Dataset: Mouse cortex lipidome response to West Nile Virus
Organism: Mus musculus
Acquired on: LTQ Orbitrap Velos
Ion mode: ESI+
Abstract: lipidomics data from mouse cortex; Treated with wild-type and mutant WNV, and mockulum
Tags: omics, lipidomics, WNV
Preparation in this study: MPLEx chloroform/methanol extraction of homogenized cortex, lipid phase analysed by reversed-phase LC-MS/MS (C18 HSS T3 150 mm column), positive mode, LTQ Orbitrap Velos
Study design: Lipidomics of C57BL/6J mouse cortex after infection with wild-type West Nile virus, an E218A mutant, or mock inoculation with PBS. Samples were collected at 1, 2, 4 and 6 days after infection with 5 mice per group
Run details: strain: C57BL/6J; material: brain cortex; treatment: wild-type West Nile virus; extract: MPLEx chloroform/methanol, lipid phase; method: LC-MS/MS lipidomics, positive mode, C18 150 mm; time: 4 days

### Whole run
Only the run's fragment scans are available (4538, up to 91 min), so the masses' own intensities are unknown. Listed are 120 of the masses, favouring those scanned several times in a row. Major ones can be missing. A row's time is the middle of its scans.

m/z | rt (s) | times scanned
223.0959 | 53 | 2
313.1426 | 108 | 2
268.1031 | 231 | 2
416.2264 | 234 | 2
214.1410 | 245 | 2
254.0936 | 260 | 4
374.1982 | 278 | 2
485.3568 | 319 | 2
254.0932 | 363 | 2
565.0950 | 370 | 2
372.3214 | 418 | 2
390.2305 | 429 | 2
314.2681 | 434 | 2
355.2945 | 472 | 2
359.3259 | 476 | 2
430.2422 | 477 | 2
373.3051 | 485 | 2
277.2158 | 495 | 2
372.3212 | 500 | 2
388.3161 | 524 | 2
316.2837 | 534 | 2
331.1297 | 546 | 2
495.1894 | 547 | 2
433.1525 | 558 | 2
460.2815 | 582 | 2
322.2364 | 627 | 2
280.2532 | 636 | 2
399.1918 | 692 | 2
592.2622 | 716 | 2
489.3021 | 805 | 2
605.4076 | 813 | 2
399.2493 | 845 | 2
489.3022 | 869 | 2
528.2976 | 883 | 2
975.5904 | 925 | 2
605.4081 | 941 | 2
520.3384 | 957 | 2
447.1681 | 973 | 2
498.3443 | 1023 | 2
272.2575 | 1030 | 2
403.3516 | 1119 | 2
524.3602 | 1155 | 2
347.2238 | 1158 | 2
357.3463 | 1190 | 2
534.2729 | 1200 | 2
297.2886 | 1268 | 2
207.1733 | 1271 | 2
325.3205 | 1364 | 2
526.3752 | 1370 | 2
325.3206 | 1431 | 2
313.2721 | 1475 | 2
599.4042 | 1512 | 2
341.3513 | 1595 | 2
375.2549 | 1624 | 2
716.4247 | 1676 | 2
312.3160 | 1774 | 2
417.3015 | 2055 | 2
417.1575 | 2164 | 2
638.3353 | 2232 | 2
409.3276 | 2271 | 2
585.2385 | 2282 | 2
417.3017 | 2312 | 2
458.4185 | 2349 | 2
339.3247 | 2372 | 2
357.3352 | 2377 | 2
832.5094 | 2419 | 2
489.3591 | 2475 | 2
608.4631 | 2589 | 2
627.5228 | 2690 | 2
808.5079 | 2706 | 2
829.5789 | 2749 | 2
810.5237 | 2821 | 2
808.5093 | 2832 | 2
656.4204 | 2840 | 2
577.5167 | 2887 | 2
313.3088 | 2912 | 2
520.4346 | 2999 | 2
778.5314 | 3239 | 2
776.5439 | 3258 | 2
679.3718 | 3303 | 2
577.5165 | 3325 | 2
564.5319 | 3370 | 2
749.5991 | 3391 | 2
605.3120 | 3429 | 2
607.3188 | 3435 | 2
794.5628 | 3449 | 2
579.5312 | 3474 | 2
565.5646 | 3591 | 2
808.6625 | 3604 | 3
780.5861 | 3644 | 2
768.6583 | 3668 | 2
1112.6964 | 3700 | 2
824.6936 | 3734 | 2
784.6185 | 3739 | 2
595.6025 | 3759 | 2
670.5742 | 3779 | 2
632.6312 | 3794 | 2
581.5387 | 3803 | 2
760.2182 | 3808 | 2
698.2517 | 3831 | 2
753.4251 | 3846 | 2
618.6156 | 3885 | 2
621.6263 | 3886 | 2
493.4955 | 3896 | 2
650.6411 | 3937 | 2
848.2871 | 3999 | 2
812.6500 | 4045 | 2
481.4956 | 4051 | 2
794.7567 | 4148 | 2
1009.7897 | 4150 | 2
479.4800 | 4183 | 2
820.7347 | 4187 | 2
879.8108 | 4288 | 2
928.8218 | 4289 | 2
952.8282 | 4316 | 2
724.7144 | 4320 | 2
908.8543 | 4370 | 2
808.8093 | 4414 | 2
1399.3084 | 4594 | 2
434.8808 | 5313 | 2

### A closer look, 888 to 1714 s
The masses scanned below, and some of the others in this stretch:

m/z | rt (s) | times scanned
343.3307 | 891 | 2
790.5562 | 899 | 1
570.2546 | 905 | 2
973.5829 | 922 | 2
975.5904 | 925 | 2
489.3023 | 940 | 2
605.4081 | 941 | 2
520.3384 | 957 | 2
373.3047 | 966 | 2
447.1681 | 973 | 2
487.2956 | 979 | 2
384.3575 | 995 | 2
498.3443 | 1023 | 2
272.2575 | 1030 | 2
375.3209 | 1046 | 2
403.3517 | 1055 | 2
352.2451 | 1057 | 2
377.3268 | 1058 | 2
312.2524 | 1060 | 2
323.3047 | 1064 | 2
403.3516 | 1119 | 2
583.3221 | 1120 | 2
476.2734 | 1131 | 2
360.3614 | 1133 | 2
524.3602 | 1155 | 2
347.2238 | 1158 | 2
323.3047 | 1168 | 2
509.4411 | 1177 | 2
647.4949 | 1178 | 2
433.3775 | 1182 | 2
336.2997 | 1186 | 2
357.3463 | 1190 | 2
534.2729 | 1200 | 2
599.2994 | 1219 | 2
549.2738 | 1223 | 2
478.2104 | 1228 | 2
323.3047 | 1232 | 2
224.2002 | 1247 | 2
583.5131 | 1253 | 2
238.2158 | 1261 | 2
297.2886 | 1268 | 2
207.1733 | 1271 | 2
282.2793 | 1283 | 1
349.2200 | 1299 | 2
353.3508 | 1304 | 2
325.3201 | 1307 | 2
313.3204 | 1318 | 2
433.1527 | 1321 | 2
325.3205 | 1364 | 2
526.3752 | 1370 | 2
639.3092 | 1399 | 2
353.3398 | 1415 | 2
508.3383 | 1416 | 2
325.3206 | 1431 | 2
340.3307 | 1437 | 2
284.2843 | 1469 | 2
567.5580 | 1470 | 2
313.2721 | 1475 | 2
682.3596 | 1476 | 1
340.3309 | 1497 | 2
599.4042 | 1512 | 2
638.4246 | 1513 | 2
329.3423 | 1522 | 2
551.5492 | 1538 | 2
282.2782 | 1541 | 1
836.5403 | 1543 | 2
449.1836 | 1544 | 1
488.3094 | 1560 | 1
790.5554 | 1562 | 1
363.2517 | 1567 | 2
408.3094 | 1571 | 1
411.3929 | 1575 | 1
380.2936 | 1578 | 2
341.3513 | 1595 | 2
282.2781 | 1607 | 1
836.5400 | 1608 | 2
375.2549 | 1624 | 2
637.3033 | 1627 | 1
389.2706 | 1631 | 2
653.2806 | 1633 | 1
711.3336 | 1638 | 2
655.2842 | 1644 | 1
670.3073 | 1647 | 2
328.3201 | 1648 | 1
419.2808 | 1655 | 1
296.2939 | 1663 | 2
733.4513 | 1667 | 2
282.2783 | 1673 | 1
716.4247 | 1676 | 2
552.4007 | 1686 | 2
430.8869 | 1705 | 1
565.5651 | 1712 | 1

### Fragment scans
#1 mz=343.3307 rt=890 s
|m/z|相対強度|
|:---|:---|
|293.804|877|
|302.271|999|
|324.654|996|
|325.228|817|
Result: Ion formula probably C20H43N2O2+.

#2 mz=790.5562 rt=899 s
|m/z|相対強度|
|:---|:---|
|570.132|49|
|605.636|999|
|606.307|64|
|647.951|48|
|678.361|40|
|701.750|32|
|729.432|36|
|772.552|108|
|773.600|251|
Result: Ion formula probably C42H81NO10P+. Some main peaks are unassigned, so the spectrum may be mixed.

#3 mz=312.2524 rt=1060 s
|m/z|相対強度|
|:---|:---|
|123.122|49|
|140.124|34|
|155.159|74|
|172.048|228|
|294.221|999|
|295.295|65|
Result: The ion is C18H34NO3+. This scan alone may not settle the call.

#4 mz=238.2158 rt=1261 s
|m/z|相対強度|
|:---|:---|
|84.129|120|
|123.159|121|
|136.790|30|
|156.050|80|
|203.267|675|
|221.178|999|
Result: Ion formula probably C15H28NO+.

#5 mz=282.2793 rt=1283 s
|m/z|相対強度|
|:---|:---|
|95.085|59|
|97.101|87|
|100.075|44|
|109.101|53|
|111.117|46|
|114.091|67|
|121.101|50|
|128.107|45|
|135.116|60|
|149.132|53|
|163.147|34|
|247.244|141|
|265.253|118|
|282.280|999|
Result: The ion is C18H36NO+.
Peaks: 95.085 = C7H11+; 97.101 = C7H13+; 100.075 = C5H10NO+; 109.101 = C8H13+; 111.117 = C8H15+; 114.091 = C6H12NO+; 121.101 = C9H13+; 128.107 = C7H14NO+; 135.116 = C10H15+; 149.132 = C11H17+; 265.253 = C18H33O+ (loss of NH3); 282.280 = C18H36NO+ (precursor)

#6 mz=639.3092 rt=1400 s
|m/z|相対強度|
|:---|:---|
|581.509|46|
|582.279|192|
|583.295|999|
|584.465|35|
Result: Candidate ion formulas, none certain: C31H47N2O12+, score 0.09.

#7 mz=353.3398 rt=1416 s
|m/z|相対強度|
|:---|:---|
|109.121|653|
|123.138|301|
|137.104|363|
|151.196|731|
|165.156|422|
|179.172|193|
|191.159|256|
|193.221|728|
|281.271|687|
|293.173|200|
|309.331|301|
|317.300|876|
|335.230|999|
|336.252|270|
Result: The ion is C23H45O2+. This scan alone may not settle the call. Some main peaks are unassigned, so the spectrum may be mixed.

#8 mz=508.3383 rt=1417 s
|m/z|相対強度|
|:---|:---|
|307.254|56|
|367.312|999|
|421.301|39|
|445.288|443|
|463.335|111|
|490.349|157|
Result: Ion formula probably C25H51NO7P+.

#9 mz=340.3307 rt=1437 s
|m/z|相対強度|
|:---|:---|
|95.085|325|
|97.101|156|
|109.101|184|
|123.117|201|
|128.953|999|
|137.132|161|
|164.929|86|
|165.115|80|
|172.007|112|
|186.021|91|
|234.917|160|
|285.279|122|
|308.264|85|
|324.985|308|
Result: By mass alone: 137.132 C10H17+, 123.117 C9H15+, 109.101 C8H13+, 97.101 C7H13+, 95.085 C7H11+.

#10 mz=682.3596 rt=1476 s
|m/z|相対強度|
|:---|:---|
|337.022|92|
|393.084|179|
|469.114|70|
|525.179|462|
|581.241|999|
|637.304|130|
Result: Neutral losses: C2H7N to 637.304. Candidate ion formulas, none certain: C35H56NO10S+, score 0.51. Assuming C35H56NO10S+: assigned ions: 637.304 C33H49O10S+, 581.241 C29H41O10S+, 525.179 C25H33O10S+, 469.114 C21H25O10S+, 393.084 C15H21O10S+, 337.022 C11H13O10S+.

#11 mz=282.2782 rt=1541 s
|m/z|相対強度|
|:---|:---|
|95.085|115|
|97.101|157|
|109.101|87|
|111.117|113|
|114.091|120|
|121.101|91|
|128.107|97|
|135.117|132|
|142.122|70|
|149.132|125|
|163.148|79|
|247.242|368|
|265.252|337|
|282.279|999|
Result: Tentatively the lipid FA 18:1 amide (C18H35NO, [M+H]+).
Peaks: 95.085 = C7H11+; 97.101 = C7H13+; 109.101 = C8H13+; 111.117 = C8H15+; 114.091 = C6H12NO+; 121.101 = C9H13+; 128.107 = C7H14NO+; 135.117 = C10H15+; 142.122 = C8H16NO+; 149.132 = C11H17+; 247.242 = C18H31+ (loss of H2O + NH3); 265.252 = C18H33O+ (loss of NH3); 282.279 = C18H36NO+ (precursor)

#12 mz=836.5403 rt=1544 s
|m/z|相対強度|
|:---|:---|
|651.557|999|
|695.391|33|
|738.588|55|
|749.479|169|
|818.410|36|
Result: Ion formula probably C46H79NO10P+.
Peaks: 651.557 = C40H75O6+; 749.479 = C45H68NO6P+•

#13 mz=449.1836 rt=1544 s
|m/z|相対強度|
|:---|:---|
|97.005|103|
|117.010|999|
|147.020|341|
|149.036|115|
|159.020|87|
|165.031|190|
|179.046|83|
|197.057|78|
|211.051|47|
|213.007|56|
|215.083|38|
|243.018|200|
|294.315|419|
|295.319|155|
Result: Ion formula probably C20H35O7P2+.
Peaks: 97.005 = CH6O3P+; 147.020 = C5H8O3P+; 149.036 = C5H10O3P+; 159.020 = C6H8O3P+; 165.031 = C5H10O4P+; 179.046 = C6H12O4P+; 211.051 = C10H12O3P+; 213.007 = C5H11O5P2+; 243.018 = C6H13O6P2+

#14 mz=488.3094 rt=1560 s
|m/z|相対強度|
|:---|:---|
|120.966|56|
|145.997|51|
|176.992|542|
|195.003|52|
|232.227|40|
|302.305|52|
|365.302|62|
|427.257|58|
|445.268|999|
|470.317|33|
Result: Likely the lipid LPE O-18:1 (C23H48NO6P, [M+Na]+).
Peaks: 145.997 = C2H6NNaO3P+; 176.992 = C3H7NaO5P+; 195.003 = C3H9NaO6P+; 232.227 = C13H30NO2+; 302.305 = C18H40NO2+; 365.302 = C21H42NaO3+; 427.257 = C21H41NaO5P+ (loss of C2H7NO); 445.268 = C21H43NaO6P+ (loss of C2H5N)

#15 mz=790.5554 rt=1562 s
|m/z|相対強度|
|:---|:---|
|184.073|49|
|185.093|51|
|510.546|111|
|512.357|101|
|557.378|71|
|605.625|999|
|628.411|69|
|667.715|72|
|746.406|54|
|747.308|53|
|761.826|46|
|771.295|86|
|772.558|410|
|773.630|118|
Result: Ion formula probably C42H81NO10P+. This scan alone may not settle the call.

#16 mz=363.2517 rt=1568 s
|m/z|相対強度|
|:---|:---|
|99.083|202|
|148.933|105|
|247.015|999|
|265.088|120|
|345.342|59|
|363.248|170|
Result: The ion is C22H35O4+. This scan alone may not settle the call. Some main peaks are unassigned, so the spectrum may be mixed.

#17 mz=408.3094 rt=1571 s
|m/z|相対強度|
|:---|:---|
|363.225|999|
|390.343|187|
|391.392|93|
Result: Ion formula probably C24H42NO4+. This scan alone may not settle the call. Some main peaks are unassigned, so the spectrum may be mixed.

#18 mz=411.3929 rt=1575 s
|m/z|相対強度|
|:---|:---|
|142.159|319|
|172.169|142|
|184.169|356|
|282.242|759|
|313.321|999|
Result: Ion C25H51N2O2+, likely [M+H]+ of C25H50N2O2; structure open.
Peaks: 142.159 = C9H20N+; 172.169 = C10H22NO+; 184.169 = C11H22NO+; 282.242 = C17H32NO2+; 313.321 = C19H41N2O+ (loss of C6H10O)

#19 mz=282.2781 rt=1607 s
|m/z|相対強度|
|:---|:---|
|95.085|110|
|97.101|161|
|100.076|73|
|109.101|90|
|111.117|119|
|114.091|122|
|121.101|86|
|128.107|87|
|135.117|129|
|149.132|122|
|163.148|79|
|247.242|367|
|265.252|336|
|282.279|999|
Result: Tentatively the lipid FA 18:1 amide (C18H35NO, [M+H]+).
Peaks: 95.085 = C7H11+; 97.101 = C7H13+; 100.076 = C5H10NO+; 109.101 = C8H13+; 111.117 = C8H15+; 114.091 = C6H12NO+; 121.101 = C9H13+; 128.107 = C7H14NO+; 135.117 = C10H15+; 149.132 = C11H17+; 247.242 = C18H31+ (loss of H2O + NH3); 265.252 = C18H33O+ (loss of NH3); 282.279 = C18H36NO+ (precursor)

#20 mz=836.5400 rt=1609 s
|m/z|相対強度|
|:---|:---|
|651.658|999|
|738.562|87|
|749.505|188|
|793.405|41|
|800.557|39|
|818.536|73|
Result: The ion is C46H79NO10P+. This scan alone may not settle the call. Some main peaks are unassigned, so the spectrum may be mixed.

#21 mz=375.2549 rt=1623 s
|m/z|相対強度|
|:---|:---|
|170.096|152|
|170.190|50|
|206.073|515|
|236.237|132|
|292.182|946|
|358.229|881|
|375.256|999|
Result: Neutral losses: NH3 to 358.229. By mass alone: 170.190 C11H24N+, 170.096 C12H12N+. Candidate ion formulas, none certain: C23H36ClN2+, score 0.48.

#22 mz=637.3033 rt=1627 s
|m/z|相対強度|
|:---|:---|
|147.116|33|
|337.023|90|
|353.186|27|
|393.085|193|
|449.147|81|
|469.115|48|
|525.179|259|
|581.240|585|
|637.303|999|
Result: Neutral losses: C4H8 to 581.240. By mass alone: 147.116 C11H15+.

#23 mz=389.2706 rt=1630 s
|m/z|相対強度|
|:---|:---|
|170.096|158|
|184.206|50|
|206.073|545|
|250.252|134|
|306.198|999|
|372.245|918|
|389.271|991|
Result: Neutral losses: NH3 to 372.245. By mass alone: 170.096 C12H12N+. Candidate ion formulas, none certain: C24H38ClN2+, score 0.46.

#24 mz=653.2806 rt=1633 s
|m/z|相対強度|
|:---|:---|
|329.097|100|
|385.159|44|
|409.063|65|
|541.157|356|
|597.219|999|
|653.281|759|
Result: Neutral losses: C4H8 to 597.219. Candidate ion formulas, none certain: C50H37O+, score 0.09.

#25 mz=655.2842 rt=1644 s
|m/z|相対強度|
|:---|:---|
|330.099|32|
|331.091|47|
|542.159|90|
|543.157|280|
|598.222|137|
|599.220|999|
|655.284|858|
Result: Candidate ion formulas, none certain: C34H43N2O11+, score 0.11.

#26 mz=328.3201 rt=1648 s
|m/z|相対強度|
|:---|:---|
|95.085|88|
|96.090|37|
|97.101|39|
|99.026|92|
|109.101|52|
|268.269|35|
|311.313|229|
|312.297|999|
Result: Ion formula probably C20H42NO2+. Some main peaks are unassigned, so the spectrum may be mixed.

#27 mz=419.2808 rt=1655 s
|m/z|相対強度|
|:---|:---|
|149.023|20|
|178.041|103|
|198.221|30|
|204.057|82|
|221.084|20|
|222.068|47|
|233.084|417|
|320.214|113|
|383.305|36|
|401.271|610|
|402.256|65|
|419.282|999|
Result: Neutral losses: NH3 to 402.256, H2O to 401.271. Candidate ion formulas, none certain: C25H40ClN2O+, score 0.52. Top candidate: [M+H]+ of C25H39ClN2O. Assuming C25H40ClN2O+: assigned product ions: 402.256 C25H37ClNO+, 401.271 C25H38ClN2+, 383.305 C25H39N2O+, 320.214 C20H31ClN+, 233.084 C13H14ClN2+, 222.068 C12H13ClNO+, 204.057 C12H11ClN+, 198.221 C13H28N+, 178.041 C10H9ClN+.

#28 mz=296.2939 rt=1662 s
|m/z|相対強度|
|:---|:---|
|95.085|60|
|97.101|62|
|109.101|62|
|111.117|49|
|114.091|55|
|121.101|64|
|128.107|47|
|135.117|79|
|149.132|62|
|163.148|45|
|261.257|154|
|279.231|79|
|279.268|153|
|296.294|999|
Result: Tentatively the lipid FA 19:1 amide (C19H37NO, [M+H]+).
Peaks: 95.085 = C7H11+; 97.101 = C7H13+; 109.101 = C8H13+; 111.117 = C8H15+; 114.091 = C6H12NO+; 121.101 = C9H13+; 128.107 = C7H14NO+; 135.117 = C10H15+; 149.132 = C11H17+; 261.257 = C19H33+ (loss of H2O + NH3); 279.268 = C19H35O+ (loss of NH3); 296.294 = C19H38NO+ (precursor)

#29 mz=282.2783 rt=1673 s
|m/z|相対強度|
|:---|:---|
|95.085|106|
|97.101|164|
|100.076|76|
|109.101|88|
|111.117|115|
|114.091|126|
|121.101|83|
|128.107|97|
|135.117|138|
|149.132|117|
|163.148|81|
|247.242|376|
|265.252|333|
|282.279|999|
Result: Tentatively the lipid FA 18:1 amide (C18H35NO, [M+H]+).
Peaks: 95.085 = C7H11+; 97.101 = C7H13+; 100.076 = C5H10NO+; 109.101 = C8H13+; 111.117 = C8H15+; 114.091 = C6H12NO+; 121.101 = C9H13+; 128.107 = C7H14NO+; 135.117 = C10H15+; 149.132 = C11H17+; 247.242 = C18H31+ (loss of H2O + NH3); 265.252 = C18H33O+ (loss of NH3); 282.279 = C18H36NO+ (precursor)

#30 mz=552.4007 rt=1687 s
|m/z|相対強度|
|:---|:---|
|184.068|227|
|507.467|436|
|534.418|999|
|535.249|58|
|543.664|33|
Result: Ion formula probably C28H59NO7P+. Some main peaks are unassigned, so the spectrum may be mixed.

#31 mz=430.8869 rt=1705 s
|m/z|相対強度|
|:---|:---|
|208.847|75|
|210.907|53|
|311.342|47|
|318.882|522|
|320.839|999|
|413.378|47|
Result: Reads as inorganic or metal-containing ion. This scan alone may not settle the call.

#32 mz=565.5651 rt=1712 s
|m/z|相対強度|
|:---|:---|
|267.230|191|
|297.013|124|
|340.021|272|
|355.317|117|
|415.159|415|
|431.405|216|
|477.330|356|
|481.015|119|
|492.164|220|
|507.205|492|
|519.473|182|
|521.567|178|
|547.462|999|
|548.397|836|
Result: The ion is C36H73N2O2+. This scan alone may not settle the call. Some main peaks are unassigned, so the spectrum may be mixed.

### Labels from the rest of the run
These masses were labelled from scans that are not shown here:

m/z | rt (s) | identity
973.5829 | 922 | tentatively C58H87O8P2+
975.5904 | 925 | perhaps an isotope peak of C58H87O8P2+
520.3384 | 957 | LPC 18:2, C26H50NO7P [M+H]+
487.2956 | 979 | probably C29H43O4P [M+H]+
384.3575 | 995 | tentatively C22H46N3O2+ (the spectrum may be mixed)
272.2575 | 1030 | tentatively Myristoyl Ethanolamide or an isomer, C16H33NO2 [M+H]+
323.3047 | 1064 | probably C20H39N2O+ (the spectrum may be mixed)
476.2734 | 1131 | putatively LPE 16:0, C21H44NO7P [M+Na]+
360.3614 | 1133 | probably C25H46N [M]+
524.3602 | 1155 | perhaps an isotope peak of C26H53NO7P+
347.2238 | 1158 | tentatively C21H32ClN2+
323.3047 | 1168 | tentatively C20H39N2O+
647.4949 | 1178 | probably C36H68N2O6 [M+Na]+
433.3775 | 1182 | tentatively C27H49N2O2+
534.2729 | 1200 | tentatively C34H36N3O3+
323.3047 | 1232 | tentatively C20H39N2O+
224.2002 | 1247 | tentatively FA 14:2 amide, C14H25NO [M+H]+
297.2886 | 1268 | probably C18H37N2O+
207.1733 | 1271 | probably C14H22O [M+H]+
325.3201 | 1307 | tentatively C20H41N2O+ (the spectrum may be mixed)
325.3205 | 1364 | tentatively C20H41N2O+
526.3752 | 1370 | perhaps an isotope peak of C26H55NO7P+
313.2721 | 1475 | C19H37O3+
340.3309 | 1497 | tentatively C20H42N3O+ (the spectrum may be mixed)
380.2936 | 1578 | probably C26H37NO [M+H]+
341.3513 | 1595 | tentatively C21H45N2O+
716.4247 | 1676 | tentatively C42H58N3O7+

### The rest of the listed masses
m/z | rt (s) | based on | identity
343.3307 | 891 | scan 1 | tentatively C20H43N2O2+
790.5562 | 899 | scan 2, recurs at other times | tentatively C42H81NO10P+ (the spectrum may be mixed) (perhaps background, or a peak's tail)
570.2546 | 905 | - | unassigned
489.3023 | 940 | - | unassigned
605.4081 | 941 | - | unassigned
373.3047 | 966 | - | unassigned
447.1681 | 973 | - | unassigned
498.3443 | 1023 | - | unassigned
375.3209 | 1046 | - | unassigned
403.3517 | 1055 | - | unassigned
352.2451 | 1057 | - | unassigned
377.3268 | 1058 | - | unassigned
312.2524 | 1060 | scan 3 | probably C18H34NO3+
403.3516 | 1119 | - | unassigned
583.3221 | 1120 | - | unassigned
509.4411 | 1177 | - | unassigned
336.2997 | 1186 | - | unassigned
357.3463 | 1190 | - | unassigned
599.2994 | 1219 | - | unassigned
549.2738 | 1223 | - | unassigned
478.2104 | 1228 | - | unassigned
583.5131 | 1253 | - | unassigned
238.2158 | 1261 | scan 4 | tentatively C15H28NO+
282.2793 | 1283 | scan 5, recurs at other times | C18H36NO+ (perhaps background, or a peak's tail)
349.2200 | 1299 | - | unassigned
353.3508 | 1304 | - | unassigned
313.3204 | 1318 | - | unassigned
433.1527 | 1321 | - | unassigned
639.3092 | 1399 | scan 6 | unassigned
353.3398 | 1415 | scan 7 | probably C23H45O2+ (the spectrum may be mixed)
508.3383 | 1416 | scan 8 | tentatively C25H51NO7P+
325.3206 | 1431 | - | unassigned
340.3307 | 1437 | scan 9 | unassigned
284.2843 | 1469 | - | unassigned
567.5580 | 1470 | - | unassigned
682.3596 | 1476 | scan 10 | unassigned
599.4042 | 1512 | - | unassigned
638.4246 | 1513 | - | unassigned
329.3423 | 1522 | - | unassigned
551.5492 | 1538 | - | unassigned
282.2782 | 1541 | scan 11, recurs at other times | tentatively FA 18:1 amide, C18H35NO [M+H]+, usually a lab contaminant (perhaps background, or a peak's tail)
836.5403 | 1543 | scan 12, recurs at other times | tentatively C46H79NO10P+ (perhaps background, or a peak's tail)
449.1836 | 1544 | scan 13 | tentatively C20H35O7P2+
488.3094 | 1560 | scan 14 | likely LPE O-18:1, C23H48NO6P [M+Na]+
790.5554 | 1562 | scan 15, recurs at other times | tentatively C42H81NO10P+ (perhaps background, or a peak's tail)
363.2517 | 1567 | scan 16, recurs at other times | probably C22H35O4+ (the spectrum may be mixed) (perhaps background, or a peak's tail)
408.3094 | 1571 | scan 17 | tentatively C24H42NO4+ (the spectrum may be mixed)
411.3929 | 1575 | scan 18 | probably C25H50N2O2 [M+H]+
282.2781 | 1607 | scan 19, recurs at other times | tentatively FA 18:1 amide, C18H35NO [M+H]+, usually a lab contaminant (perhaps background, or a peak's tail)
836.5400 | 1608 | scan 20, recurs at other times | probably C46H79NO10P+ (the spectrum may be mixed) (perhaps background, or a peak's tail)
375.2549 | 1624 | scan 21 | unassigned
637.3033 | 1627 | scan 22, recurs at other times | unassigned (perhaps background, or a peak's tail)
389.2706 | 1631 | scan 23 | unassigned
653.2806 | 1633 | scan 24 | unassigned
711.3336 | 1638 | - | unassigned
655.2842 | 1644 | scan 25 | unassigned
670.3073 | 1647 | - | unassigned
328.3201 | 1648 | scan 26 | tentatively C20H42NO2+ (the spectrum may be mixed)
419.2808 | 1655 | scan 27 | unassigned
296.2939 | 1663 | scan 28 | tentatively FA 19:1 amide, C19H37NO [M+H]+, usually a lab contaminant
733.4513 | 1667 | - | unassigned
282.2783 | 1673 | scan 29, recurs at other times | tentatively FA 18:1 amide, C18H35NO [M+H]+, usually a lab contaminant (perhaps background, or a peak's tail)
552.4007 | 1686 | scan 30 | tentatively C28H59NO7P+ (the spectrum may be mixed)
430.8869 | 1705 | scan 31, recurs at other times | probably an inorganic or metal-containing ion (perhaps background, or a peak's tail)
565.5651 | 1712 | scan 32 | probably C36H73N2O2+ (the spectrum may be mixed)